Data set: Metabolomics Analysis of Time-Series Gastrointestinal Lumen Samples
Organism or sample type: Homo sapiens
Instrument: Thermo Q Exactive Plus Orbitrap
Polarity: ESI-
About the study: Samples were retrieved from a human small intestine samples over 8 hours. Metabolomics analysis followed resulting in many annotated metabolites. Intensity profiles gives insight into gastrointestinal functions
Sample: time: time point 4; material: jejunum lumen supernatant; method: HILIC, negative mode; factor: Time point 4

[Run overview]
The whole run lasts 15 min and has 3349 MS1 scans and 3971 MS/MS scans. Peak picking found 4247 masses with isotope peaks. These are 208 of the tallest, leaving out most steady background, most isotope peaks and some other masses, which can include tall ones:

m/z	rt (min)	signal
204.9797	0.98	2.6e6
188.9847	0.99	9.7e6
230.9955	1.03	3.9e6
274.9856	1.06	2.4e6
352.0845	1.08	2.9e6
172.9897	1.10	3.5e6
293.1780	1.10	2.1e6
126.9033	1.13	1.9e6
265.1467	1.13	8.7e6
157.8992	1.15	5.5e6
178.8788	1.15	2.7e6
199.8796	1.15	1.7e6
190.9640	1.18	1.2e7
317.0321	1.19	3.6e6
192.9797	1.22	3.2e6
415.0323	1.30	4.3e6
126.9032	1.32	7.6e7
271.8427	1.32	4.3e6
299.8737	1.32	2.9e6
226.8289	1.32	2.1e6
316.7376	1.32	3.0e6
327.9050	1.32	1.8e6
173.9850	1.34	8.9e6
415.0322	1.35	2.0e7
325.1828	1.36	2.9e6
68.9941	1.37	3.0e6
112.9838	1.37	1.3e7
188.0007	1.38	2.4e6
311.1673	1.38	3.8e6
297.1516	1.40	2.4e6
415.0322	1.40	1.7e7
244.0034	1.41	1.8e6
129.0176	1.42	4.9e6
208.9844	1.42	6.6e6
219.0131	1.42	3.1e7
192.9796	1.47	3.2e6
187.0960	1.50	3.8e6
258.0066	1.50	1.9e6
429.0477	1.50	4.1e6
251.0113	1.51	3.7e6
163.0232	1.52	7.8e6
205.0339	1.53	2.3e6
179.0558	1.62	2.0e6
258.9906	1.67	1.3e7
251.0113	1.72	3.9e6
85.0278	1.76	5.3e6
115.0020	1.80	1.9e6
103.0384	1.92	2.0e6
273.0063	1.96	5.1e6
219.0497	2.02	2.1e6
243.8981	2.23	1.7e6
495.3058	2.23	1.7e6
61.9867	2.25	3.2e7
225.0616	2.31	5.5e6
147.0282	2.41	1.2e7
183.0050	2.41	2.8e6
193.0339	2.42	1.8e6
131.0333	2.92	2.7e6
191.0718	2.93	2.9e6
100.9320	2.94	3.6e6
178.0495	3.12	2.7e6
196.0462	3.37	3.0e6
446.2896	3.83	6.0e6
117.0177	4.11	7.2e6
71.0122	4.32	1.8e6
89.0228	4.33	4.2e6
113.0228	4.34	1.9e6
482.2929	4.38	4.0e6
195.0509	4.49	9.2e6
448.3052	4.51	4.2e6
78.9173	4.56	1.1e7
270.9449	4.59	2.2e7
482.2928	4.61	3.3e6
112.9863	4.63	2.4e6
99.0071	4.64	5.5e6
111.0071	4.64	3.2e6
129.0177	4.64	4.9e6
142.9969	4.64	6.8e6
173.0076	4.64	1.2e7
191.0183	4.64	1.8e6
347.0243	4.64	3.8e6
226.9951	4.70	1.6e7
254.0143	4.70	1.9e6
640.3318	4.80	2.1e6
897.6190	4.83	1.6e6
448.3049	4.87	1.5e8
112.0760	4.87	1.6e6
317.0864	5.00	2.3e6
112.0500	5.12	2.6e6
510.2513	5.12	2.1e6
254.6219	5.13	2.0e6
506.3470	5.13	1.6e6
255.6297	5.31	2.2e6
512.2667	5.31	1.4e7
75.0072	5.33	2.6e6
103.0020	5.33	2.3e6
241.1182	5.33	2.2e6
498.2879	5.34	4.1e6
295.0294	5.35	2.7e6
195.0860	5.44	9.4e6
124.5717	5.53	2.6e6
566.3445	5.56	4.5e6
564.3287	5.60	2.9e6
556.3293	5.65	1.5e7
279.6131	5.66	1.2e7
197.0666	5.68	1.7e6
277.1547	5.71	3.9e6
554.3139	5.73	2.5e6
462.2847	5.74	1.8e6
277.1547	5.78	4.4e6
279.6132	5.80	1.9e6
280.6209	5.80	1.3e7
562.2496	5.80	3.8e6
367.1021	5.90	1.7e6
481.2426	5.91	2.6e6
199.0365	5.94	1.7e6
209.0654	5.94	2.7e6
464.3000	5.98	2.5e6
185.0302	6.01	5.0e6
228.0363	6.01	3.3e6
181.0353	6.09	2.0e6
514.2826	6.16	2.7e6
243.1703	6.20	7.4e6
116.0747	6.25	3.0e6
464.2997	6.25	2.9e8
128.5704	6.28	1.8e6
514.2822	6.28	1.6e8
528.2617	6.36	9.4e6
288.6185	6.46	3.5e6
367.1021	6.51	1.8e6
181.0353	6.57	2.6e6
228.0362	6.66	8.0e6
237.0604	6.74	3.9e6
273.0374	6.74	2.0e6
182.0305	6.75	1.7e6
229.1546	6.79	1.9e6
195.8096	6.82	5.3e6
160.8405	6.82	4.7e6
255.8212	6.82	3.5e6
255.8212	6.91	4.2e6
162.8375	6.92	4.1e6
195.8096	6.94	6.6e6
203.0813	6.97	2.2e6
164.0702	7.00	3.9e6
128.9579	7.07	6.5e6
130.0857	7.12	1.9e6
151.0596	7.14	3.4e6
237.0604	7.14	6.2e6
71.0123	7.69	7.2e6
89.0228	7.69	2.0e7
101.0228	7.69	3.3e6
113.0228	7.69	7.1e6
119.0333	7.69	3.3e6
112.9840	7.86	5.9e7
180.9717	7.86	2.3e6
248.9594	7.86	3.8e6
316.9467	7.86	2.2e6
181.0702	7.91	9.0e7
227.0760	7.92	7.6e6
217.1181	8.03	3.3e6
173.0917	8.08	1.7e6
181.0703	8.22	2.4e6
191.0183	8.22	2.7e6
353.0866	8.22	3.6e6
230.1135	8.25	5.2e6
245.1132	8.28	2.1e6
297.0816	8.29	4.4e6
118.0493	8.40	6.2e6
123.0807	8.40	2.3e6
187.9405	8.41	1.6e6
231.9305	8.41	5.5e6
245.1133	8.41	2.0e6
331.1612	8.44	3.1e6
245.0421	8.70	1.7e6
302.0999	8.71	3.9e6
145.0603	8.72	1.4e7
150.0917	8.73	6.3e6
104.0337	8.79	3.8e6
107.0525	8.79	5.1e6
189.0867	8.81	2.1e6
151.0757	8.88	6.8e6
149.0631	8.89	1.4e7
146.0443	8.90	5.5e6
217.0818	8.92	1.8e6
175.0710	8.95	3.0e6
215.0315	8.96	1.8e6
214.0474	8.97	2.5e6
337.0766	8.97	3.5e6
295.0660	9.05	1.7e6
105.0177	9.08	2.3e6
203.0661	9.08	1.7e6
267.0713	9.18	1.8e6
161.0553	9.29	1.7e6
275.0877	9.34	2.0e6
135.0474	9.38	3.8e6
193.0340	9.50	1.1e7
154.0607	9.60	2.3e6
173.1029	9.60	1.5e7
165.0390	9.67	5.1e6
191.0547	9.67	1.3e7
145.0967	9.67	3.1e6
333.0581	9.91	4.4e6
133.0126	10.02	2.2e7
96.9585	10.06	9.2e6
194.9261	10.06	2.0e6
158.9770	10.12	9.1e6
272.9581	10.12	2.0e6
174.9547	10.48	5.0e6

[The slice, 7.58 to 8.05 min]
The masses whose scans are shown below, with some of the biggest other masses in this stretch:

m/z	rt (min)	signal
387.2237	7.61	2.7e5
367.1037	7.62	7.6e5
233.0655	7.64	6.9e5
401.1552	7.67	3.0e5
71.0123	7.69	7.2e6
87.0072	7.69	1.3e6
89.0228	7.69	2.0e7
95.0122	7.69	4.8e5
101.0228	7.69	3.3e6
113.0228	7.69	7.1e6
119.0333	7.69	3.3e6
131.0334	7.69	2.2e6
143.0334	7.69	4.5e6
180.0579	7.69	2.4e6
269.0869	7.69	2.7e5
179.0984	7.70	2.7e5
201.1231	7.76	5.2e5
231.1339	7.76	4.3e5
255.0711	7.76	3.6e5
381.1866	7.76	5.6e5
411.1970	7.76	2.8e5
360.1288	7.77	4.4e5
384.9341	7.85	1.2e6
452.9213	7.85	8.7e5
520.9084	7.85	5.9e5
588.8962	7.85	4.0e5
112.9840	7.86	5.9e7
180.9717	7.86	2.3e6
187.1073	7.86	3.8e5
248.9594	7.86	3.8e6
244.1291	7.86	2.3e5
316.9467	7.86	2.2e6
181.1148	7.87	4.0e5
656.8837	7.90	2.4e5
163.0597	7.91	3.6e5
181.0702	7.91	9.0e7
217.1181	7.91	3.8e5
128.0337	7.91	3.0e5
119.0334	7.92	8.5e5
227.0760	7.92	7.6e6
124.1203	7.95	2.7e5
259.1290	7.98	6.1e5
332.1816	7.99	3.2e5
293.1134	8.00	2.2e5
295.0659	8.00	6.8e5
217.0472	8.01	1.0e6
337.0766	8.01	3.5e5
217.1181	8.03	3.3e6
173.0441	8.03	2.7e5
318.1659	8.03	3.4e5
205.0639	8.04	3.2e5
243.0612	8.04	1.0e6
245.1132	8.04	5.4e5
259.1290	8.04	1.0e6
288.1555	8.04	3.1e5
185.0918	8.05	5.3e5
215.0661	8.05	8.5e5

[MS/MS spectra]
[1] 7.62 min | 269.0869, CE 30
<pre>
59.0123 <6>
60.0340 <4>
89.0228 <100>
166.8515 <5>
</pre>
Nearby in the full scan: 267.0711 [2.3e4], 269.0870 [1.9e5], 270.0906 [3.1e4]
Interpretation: Losses from the precursor: C6H12O6 to 89.0228. Fragments: 89.0228 C3H5O3-, 59.0123 C2H3O2-. Ion formula probably C9H17O9-. Confidence 0.84.

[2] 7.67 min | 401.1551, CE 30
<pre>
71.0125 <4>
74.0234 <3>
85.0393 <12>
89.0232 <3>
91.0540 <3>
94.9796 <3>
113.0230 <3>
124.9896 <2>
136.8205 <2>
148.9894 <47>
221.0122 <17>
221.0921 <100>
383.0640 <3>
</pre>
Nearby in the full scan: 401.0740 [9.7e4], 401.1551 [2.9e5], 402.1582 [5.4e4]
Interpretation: Losses from the precursor: C6H12O6 to 221.0921. Low-mass fragments fit 85.0393 C3H5N2O-.

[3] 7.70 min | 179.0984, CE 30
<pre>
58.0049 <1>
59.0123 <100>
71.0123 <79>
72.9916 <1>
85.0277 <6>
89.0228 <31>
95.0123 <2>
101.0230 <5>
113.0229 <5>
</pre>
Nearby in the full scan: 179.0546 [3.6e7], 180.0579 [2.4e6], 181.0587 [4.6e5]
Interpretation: Unassigned. The spectrum may be mixed.

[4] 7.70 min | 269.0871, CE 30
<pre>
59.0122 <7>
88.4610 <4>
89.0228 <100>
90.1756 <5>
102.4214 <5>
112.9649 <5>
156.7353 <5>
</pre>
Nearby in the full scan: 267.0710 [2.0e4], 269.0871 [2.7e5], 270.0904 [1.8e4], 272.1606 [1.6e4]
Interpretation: Losses from the precursor: C6H12O6 to 89.0228. Peaks explained: 89.0228 C3H5O3-, 59.0122 C2H3O2-. Ion formula probably C9H17O9-. Confidence 0.74.
Ranked candidates for C9H18O9 [M-H]-:
  12% CC(O)C(=O)OC(O)C(O)C(O)C(O)C(O)CO
  3% 6-(1,2,3,4-tetrahydroxybutyl)oxane-2,3,4,5-tetrol, OCC(O)C(O)C(O)C1OC(O)C(O)C(O)C1O
  85% none of these

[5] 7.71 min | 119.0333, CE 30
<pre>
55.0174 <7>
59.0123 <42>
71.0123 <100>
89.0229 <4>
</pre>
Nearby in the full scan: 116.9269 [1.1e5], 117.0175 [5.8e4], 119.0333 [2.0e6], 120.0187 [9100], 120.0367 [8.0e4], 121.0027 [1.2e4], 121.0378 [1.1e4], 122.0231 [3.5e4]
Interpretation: Composition C4H7O4-; not identified further. Confidence 0.92.

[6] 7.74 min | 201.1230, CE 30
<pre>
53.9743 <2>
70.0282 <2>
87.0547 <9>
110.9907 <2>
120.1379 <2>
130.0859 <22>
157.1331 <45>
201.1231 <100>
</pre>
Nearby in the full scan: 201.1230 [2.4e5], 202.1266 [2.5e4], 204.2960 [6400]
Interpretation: Losses from the precursor: CO2 to 157.1331. Peaks explained: 157.1331 C8H17N2O-, 130.0859 C6H12NO2-, 87.0547 C3H7N2O-. [M-H]- of C9H18N2O3; a weak lead is Ala-Leu, CC(C)CC(NC(=O)C(C)N)C(=O)O or something close to it. Confidence 0.55. Likely class: Carboxylic acids and derivatives.

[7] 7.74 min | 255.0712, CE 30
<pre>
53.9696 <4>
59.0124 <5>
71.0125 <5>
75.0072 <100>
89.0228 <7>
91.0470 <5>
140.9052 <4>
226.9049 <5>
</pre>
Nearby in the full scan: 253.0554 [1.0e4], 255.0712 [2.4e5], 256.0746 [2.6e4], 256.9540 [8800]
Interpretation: Losses from the precursor: C6H12O6 to 75.0072. Fragment formulas: 89.0228 C3H5O3-, 75.0072 C2H3O3-. Ion formula probably C8H15O9-. Confidence 0.81.
Ranked candidates for C8H16O9 [M-H]-:
  19% O=C(CO)OC(O)C(O)C(O)C(O)C(O)CO
  8% 2,3,4,5,6,7,8-heptahydroxyoctanoic acid, O=C(O)C(O)C(O)C(O)C(O)C(O)C(O)CO
  7% 2-[(2R,3S,4R,5R)-1,2,3,4,5,6-hexahydroxyhexoxy]acetic acid, O=C(O)COC(O)C(O)C(O)C(O)C(O)CO
  66% none of these

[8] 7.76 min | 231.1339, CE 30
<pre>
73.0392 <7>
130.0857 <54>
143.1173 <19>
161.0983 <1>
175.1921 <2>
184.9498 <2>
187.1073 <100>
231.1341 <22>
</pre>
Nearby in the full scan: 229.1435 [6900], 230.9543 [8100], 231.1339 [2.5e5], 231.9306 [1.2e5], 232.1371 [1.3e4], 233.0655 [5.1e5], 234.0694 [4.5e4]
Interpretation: Fragments: 187.1073 C8H15N2O3-, 143.1173 C7H15N2O-, 130.0857 C6H12NO2-, 73.0392 C2H5N2O-. Composition C10H19N2O4-; not identified further. Confidence 1.00. Likely class: Carboxylic acids and derivatives.

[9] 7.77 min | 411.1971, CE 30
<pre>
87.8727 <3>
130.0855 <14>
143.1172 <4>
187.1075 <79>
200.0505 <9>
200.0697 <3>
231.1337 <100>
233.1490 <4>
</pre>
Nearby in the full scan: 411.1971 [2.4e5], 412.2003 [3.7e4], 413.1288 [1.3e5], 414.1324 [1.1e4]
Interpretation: Losses from the precursor: C6H12O6 to 231.1337. Tentative formulas, best first: C16H31N2O10- 0.58. Under C16H31N2O10-: assigned product ions: 231.1337 C10H19N2O4-, 187.1075 C8H15N2O3-, 143.1172 C7H15N2O-, 130.0855 C6H12NO2-.

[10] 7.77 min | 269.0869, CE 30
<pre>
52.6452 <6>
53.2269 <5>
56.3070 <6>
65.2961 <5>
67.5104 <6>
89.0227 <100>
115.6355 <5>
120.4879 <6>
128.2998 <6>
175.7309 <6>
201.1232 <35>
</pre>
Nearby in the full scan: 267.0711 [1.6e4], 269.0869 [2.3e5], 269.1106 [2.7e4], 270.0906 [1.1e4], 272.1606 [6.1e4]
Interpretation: Losses from the precursor: C6H12O6 to 89.0227. Ion formula probably C9H17O9-. This scan alone may not settle the call. Confidence 0.82.

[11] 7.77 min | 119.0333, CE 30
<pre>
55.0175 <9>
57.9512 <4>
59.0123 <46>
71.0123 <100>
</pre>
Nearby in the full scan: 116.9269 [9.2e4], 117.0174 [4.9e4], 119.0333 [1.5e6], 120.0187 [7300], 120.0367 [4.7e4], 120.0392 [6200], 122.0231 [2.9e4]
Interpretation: Assigned ions: 71.0123 C3H3O2-, 59.0123 C2H3O2-, 55.0175 C3H3O-. Composition C4H7O4-; not identified further. Confidence 0.92.

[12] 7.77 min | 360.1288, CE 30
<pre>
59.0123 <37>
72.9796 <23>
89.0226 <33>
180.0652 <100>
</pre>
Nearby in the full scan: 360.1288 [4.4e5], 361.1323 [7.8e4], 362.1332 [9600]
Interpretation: Losses from the precursor: C6H12O6 to 180.0652. Peaks explained: 180.0652 C9H10NO3-, 89.0226 C3H5O3-, 59.0123 C2H3O2-. Ion formula probably C15H22NO9-. Confidence 0.62.
Ranked candidates for C15H23NO9 [M-H]-:
  27% 5-Demethylsimmondsin, COC1C(O)CC(OC2OC(CO)C(O)C(O)C2O)C(=CC#N)C1O
  73% none of these

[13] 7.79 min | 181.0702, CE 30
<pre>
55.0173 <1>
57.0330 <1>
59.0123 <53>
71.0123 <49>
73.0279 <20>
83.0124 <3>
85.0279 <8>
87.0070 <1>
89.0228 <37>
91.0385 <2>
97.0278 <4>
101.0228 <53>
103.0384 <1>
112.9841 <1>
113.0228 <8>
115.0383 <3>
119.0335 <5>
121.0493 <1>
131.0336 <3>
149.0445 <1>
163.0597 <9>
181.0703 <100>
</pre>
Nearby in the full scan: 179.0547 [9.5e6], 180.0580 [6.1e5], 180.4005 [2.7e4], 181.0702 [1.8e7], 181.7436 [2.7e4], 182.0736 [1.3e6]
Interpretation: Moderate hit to Mannitol, OCC(O)C(O)C(O)C(O)CO; C6H14O6 as [M-H]-. The formula is firmer than the structure. Regioisomers cannot be ruled out by MS2. (Organooxygen compounds)

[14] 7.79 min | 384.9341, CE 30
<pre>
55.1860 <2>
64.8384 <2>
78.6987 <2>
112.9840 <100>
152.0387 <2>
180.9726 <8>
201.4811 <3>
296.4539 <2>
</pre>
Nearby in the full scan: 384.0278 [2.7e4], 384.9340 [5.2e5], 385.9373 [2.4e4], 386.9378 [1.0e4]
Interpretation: Reads as salt cluster ion (C6O6F9Na2-). Confidence 0.94.

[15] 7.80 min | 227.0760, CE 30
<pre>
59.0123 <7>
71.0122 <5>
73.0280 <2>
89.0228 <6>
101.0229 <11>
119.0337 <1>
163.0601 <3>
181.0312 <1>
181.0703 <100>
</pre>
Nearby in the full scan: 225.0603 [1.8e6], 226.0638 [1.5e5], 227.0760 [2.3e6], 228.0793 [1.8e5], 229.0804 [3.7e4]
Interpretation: Appears at about the same time as scan 13, and together they fit one molecule, C6H14O6, as [M-H]- there and [M+HCOO]- here. The ion is then C7H15O8-.

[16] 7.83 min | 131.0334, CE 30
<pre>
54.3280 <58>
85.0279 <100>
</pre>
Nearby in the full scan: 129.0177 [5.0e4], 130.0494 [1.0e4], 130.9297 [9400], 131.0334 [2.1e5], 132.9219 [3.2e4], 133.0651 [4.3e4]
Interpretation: Losses from the precursor: CH2O2 to 85.0279. Composition C5H7O4-; not identified further. This scan alone may not settle the call. Confidence 0.93.

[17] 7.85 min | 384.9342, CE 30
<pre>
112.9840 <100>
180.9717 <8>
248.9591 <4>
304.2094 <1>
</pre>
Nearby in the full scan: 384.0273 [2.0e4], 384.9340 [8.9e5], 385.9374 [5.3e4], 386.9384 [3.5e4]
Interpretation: Reads as salt cluster ion (C6O6F9Na2-). Confidence 0.96.

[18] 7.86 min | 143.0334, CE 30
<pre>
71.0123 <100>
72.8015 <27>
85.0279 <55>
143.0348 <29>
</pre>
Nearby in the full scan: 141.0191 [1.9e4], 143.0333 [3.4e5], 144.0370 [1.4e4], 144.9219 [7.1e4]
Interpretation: Composition C6H7O4-; not identified further. This scan alone may not settle the call. Confidence 0.98.

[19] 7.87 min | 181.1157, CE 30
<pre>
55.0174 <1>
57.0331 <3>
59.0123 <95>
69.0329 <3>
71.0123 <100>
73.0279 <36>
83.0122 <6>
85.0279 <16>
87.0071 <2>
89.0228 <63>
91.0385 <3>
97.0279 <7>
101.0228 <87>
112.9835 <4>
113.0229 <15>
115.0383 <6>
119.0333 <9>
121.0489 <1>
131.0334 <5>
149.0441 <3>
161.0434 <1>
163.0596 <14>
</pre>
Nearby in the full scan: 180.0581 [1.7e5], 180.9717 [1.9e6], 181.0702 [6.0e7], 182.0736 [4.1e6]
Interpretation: No confident match or formula. The spectrum may be mixed.

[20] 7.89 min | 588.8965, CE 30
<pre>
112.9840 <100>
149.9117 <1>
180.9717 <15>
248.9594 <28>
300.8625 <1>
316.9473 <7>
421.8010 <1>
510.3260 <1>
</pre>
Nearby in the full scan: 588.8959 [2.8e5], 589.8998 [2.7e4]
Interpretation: Likely inorganic or metal-containing ion. Confidence 0.80.

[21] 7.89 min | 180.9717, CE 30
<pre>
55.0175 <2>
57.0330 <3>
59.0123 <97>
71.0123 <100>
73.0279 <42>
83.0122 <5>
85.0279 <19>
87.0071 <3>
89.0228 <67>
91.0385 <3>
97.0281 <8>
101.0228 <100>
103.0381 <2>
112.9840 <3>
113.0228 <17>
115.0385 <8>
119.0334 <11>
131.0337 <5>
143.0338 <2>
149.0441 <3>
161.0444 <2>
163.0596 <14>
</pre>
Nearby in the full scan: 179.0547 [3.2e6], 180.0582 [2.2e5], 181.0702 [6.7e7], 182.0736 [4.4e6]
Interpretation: Tentative formulas, best first: C4H6O4PS- 0.21. The spectrum may be mixed.

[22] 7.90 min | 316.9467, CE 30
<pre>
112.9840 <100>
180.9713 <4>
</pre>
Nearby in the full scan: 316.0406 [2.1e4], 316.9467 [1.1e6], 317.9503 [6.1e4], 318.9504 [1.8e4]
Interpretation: Reads as salt cluster ion (C5HO6F6Na2-). Confidence 0.95.

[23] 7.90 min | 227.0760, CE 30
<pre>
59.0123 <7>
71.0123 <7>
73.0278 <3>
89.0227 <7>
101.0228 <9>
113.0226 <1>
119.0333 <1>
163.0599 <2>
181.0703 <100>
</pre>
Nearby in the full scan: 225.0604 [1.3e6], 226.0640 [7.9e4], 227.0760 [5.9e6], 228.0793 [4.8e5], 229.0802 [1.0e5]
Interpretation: Appears at about the same time as scan 13, and the two masses fit one molecule, C6H14O6, as [M-H]- there and [M+HCOO]- here. So this ion is probably C7H15O8-.

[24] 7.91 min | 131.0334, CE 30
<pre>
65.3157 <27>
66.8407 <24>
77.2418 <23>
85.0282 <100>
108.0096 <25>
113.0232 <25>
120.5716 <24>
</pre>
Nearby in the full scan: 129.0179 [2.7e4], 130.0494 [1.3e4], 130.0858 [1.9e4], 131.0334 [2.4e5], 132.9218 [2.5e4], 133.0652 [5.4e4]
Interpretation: Losses from the precursor: H2O to 113.0232, CH2O2 to 85.0282. Assigned product ions: 113.0232 C5H5O3-, 85.0282 C4H5O2-. Ion formula probably C5H7O4-. Confidence 0.83.

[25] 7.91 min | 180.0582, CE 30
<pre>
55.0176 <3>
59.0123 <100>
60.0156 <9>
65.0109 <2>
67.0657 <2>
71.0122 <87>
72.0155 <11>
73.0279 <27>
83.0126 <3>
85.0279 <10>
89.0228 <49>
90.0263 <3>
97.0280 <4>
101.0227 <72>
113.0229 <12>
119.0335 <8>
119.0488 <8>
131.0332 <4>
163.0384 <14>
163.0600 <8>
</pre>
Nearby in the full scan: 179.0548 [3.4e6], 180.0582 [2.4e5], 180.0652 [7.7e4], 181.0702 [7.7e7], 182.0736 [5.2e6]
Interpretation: No annotation.

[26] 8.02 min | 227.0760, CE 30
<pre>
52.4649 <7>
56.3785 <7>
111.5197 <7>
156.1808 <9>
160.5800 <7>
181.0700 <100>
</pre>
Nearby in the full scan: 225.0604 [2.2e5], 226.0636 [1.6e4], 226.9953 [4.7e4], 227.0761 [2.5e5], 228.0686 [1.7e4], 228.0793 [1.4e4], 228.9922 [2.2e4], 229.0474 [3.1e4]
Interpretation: This mass peaks at the same time as that of scan 13, and together they fit one molecule, C6H14O6, as [M-H]- there and [M+HCOO]- here. So this ion is probably C7H15O8-.

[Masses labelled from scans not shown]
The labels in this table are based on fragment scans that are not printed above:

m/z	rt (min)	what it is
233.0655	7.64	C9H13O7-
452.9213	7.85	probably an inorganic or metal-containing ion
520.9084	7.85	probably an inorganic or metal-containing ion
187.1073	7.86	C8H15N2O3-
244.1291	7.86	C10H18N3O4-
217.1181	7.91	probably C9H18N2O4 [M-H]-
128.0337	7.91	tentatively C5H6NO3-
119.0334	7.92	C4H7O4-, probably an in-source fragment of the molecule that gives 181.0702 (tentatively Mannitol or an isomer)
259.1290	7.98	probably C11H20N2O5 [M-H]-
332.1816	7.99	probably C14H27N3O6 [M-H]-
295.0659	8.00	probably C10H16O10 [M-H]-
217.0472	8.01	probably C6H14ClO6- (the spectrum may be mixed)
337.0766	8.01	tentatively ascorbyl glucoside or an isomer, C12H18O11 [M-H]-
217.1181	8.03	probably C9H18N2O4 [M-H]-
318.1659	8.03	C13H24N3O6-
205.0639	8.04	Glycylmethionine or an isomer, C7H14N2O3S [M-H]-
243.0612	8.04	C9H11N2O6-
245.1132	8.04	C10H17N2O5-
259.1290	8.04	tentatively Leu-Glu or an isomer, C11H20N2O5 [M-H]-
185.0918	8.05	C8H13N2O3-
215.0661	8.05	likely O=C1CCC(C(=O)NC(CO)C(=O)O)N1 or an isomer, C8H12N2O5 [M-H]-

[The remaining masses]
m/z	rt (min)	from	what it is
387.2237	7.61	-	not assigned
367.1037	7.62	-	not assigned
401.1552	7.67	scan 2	not assigned
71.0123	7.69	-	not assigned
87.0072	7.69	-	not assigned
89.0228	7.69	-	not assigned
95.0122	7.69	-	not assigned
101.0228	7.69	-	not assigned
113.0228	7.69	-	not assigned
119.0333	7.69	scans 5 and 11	C4H7O4-
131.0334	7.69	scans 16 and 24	probably C5H7O4-
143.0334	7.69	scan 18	probably C6H7O4-
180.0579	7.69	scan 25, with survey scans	probably an isotope peak of 179.0546
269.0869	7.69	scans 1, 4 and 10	tentatively C9H17O9-
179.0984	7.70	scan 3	not assigned
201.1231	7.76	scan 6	tentatively Ala-Leu or an isomer, C9H18N2O3 [M-H]-
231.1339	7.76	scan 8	C10H19N2O4-
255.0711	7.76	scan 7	tentatively C8H15O9-
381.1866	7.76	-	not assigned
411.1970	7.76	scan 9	not assigned
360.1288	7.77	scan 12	tentatively C15H22NO9-
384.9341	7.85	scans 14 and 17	probably a salt cluster ion
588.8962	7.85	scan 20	probably an inorganic or metal-containing ion
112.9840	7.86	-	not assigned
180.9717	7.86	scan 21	not assigned
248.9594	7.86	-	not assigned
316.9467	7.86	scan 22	probably a salt cluster ion
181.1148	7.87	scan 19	not assigned
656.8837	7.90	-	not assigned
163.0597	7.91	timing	probably [M-H-H2O]- of the molecule that gives 181.0702 (tentatively Mannitol or an isomer)
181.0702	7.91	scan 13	tentatively Mannitol or an isomer, C6H14O6 [M-H]-
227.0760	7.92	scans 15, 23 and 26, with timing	probably [M+HCOO]- of the molecule that gives 181.0702 (tentatively Mannitol or an isomer)
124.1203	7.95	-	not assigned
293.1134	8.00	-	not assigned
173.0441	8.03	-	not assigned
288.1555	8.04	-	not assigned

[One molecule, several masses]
- At 7.91 min, 4 masses probably come from one molecule, tentatively Mannitol or an isomer (C6H14O6): 181.0702 [M-H]-, 227.0760 [M+HCOO]-, 163.0597 [M-H-H2O]- and 119.0334 fragment.